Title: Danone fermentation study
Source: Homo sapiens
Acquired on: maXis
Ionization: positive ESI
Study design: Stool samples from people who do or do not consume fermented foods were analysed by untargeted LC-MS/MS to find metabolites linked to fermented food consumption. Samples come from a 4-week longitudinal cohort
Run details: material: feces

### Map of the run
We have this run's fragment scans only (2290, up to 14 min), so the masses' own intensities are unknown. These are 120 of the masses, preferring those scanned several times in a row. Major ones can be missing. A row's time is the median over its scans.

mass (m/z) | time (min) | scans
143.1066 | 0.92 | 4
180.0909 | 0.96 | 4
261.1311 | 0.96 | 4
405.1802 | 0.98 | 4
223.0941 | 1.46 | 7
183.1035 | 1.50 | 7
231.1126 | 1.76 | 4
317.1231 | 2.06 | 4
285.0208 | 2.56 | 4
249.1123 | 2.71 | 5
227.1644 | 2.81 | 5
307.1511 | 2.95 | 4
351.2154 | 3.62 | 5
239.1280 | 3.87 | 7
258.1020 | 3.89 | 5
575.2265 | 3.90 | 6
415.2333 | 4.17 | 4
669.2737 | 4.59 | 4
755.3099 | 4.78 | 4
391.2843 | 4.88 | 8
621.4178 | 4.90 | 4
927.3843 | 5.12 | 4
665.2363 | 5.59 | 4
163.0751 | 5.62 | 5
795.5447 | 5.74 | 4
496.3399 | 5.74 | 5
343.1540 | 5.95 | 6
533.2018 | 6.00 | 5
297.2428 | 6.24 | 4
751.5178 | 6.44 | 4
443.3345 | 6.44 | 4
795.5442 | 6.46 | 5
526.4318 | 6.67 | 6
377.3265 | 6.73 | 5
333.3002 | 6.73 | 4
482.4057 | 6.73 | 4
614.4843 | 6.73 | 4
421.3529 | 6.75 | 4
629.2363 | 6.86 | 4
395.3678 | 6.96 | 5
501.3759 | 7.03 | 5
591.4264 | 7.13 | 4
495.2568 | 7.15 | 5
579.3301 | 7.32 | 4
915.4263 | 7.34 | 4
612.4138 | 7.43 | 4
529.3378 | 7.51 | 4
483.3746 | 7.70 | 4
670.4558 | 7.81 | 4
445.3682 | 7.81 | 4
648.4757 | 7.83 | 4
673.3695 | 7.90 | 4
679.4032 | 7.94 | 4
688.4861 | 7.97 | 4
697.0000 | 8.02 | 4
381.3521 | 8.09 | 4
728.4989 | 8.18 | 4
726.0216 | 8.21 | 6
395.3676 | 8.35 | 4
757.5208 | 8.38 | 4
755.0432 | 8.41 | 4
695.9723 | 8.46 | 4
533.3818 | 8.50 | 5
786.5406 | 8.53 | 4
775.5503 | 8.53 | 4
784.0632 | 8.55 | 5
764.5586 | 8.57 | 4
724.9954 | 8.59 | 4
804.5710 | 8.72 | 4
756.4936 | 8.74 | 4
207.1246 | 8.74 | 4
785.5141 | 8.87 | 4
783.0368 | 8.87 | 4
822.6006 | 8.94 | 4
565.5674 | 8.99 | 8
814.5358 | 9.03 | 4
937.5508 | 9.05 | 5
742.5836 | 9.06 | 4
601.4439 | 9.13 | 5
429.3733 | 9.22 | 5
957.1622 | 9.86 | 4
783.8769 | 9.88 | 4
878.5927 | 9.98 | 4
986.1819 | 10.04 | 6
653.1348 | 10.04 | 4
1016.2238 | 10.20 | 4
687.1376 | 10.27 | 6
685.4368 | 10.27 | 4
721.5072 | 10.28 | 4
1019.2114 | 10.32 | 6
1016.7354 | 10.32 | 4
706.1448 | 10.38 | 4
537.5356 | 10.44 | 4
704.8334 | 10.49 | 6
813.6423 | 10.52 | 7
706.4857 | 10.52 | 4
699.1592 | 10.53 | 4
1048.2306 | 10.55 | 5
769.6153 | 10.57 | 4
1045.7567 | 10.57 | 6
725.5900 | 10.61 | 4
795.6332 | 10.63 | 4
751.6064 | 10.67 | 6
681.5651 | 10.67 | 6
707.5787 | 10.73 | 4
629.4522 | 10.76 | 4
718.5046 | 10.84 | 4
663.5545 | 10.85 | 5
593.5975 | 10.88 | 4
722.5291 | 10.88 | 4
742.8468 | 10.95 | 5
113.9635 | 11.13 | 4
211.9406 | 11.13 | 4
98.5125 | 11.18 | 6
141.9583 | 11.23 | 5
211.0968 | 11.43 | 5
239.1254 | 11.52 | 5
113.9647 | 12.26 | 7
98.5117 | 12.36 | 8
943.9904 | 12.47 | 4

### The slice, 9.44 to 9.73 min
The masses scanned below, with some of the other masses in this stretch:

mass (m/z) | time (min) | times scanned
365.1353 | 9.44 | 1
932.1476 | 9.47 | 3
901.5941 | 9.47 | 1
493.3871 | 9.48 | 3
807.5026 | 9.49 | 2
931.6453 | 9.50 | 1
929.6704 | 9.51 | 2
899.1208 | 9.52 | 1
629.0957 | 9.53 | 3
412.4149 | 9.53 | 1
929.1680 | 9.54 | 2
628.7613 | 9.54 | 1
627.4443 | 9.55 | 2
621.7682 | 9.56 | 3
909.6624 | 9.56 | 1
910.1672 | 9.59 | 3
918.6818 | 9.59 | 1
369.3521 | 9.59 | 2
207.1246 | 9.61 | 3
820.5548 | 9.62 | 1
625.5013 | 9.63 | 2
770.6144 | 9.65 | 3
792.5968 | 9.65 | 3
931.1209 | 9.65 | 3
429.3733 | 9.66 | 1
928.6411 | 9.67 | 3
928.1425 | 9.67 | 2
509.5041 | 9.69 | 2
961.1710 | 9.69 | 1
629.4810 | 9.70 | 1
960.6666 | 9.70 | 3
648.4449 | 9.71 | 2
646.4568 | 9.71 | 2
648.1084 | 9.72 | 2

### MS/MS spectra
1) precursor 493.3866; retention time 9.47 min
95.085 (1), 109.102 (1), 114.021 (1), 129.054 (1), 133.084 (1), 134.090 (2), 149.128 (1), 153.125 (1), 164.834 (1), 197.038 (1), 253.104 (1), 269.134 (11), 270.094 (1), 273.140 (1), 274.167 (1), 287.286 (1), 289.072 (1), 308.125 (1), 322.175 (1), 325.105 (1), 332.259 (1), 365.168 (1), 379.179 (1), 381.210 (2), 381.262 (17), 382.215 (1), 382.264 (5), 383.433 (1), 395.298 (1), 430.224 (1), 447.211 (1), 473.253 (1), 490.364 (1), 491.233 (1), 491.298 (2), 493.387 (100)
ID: Tentative composition C28H54NaO5+. This scan alone may not settle the call.

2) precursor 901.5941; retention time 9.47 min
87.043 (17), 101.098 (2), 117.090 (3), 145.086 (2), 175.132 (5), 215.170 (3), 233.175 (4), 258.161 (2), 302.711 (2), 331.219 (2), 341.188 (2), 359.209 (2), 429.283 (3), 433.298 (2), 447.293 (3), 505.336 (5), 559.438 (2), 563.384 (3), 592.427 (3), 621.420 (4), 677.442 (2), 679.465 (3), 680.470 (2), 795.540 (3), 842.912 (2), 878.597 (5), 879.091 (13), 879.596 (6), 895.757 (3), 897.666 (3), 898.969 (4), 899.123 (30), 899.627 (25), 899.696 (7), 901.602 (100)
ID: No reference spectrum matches. No formula scored well. By mass alone: 145.086 C7H13O3+, 87.043 C4H7O2+.

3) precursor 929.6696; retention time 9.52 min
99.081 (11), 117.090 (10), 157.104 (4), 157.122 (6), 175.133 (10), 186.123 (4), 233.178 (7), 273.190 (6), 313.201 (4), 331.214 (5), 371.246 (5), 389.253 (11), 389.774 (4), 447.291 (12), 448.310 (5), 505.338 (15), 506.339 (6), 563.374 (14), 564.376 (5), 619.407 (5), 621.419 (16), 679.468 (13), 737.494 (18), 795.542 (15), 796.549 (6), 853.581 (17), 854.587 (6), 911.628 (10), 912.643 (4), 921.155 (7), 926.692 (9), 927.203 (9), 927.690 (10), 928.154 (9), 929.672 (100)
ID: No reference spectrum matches. No formula scored well. Precursor loses NH3 to 912.643. By mass alone: 99.081 C6H11O+.

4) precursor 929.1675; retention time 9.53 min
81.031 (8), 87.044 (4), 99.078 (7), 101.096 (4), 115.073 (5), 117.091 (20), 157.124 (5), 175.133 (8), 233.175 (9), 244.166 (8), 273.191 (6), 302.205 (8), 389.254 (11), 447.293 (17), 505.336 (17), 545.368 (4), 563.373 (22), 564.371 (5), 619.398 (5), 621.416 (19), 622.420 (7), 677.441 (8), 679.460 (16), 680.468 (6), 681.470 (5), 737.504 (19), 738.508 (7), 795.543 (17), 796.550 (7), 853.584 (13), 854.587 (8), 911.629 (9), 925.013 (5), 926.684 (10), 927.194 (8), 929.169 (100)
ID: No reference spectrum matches. No formula scored well. By mass alone: 117.091 C6H13O2+, 87.044 C4H7O2+.

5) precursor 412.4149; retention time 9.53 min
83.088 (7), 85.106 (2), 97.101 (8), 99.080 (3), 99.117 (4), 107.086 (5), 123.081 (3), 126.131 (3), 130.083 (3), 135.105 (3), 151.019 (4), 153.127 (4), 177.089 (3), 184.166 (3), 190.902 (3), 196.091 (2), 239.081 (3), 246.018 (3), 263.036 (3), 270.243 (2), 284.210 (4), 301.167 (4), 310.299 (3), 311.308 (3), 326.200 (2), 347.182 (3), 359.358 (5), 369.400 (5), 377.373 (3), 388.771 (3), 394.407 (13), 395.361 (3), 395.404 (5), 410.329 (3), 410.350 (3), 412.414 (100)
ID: Tentative composition C26H54NO2+.

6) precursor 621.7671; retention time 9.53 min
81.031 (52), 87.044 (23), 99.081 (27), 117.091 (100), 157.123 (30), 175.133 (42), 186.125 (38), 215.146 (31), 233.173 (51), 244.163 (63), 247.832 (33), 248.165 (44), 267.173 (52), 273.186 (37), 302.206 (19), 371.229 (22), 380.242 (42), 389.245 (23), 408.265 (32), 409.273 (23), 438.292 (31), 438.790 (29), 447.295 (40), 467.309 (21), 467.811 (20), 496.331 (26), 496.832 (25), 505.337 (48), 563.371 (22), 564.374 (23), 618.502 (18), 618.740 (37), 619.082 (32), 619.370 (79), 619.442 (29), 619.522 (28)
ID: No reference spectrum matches. No formula scored well. By mass alone: 157.123 C9H17O2+, 117.091 C6H13O2+, 99.081 C6H11O+, 87.044 C4H7O2+.

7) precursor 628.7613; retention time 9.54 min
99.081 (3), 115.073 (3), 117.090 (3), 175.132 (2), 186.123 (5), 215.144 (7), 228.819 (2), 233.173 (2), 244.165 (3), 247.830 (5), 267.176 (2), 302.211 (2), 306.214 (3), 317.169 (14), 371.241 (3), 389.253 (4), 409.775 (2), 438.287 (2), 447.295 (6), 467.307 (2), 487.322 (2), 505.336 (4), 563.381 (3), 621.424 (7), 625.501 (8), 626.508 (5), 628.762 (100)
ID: Reads as inorganic or metal-containing ion. This scan alone may not settle the call.

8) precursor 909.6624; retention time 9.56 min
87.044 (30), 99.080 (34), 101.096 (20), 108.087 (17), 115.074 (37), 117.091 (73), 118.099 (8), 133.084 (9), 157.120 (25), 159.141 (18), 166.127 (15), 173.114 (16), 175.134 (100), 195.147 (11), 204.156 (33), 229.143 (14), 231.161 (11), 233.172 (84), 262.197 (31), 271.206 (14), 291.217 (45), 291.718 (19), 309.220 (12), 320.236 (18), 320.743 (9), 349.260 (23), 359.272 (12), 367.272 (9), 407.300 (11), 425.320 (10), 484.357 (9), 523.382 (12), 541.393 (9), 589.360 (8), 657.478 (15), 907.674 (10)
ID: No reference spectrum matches. No formula scored well. By mass alone: 101.096 C6H13O+, 87.044 C4H7O2+.

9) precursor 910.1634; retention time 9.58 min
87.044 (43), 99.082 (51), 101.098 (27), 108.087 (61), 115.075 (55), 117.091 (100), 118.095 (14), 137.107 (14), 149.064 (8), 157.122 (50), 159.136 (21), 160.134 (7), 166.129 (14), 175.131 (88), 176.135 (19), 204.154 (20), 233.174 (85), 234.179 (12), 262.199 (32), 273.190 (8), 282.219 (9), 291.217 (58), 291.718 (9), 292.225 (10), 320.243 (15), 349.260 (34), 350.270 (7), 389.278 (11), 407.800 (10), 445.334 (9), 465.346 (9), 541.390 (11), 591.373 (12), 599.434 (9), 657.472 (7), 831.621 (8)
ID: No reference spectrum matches. No formula scored well. By mass alone: 137.107 C8H13N2+, 87.044 C4H7O2+.

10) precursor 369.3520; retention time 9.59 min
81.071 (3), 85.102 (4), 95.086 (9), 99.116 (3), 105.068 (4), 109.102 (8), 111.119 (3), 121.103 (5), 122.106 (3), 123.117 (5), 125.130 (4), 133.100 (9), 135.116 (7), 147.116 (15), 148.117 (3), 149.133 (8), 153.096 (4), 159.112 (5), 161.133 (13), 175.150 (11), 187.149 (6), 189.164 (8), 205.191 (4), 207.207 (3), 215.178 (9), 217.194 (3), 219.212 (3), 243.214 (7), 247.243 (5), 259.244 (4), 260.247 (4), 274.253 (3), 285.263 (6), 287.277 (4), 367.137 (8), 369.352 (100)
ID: The ion is C27H45+.

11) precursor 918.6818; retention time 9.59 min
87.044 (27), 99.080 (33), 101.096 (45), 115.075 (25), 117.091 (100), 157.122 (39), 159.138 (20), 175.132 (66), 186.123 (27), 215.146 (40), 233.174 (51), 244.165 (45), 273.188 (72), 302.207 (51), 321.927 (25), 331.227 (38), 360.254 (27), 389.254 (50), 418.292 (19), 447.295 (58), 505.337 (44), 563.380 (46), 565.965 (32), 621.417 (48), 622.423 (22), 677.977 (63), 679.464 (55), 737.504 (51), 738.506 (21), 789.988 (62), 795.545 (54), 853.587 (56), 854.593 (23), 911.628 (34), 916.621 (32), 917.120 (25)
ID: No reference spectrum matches. No formula scored well. By mass alone: 101.096 C6H13O+, 87.044 C4H7O2+.

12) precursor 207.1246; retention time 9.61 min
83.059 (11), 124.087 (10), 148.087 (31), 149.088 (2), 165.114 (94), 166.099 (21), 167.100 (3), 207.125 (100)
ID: C10H15N4O+; most likely C10H14N4O as [M+H]+. No structure assigned.

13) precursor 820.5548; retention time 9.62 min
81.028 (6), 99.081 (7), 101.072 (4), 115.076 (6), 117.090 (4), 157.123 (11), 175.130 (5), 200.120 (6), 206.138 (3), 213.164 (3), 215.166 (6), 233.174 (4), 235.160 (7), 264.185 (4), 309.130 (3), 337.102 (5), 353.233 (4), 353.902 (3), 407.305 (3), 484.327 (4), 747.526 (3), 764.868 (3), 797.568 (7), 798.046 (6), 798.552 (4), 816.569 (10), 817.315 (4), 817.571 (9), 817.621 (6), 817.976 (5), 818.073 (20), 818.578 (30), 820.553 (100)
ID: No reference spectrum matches. No formula scored well. By mass alone: 157.123 C9H17O2+, 115.076 C6H11O2+, 99.081 C6H11O+.

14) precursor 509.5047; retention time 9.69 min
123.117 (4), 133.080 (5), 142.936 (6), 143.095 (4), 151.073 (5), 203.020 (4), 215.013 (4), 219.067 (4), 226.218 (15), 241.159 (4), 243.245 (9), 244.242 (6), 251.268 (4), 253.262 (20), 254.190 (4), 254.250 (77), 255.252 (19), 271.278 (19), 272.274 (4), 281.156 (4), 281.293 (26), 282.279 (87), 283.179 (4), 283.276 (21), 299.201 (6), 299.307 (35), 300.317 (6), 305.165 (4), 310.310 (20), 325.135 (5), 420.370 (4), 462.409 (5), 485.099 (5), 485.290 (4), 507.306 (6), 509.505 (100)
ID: The ion is C32H65N2O2+. This scan alone may not settle the call.

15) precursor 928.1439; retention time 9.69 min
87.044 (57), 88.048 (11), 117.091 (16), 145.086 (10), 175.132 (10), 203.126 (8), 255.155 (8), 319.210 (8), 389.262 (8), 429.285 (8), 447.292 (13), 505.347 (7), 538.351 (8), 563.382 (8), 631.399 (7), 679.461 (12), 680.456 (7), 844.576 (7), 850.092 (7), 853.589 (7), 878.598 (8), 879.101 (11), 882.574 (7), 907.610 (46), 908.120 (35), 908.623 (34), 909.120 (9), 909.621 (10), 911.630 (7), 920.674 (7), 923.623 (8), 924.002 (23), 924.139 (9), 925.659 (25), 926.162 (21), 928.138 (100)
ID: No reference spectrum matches. No formula scored well. By mass alone: 145.086 C7H13O3+, 117.091 C6H13O2+, 87.044 C4H7O2+.

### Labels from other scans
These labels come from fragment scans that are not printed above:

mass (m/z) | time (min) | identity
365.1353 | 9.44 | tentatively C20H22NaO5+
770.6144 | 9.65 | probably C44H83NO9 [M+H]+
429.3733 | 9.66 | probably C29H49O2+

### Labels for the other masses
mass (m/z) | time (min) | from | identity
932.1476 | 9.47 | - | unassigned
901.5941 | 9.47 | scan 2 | unassigned
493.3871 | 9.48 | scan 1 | tentatively C28H54NaO5+
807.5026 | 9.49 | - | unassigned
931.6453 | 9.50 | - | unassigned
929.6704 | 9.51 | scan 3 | unassigned
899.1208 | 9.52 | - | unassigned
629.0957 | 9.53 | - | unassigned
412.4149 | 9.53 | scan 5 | tentatively C26H54NO2+
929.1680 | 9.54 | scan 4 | unassigned
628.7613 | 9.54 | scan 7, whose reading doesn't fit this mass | unassigned
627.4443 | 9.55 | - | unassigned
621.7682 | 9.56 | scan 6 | unassigned
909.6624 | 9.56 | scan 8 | unassigned
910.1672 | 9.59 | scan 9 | unassigned
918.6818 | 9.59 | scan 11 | unassigned
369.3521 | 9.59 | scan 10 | probably C27H45+
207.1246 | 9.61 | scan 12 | probably C10H14N4O [M+H]+
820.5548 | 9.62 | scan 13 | unassigned
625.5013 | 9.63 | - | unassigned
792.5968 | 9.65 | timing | probably [M+Na]+ of the molecule that gives 770.6144 (C44H83NO9)
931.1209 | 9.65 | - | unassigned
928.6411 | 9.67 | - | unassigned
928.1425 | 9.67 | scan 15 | unassigned
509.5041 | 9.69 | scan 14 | probably C32H65N2O2+
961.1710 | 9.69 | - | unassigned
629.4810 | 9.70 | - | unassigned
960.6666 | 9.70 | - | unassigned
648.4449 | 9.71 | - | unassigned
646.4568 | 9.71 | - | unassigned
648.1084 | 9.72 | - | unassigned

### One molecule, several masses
- At 9.65 min, 2 masses probably come from one molecule, C44H83NO9: 770.6144 [M+H]+ and 792.5968 [M+Na]+.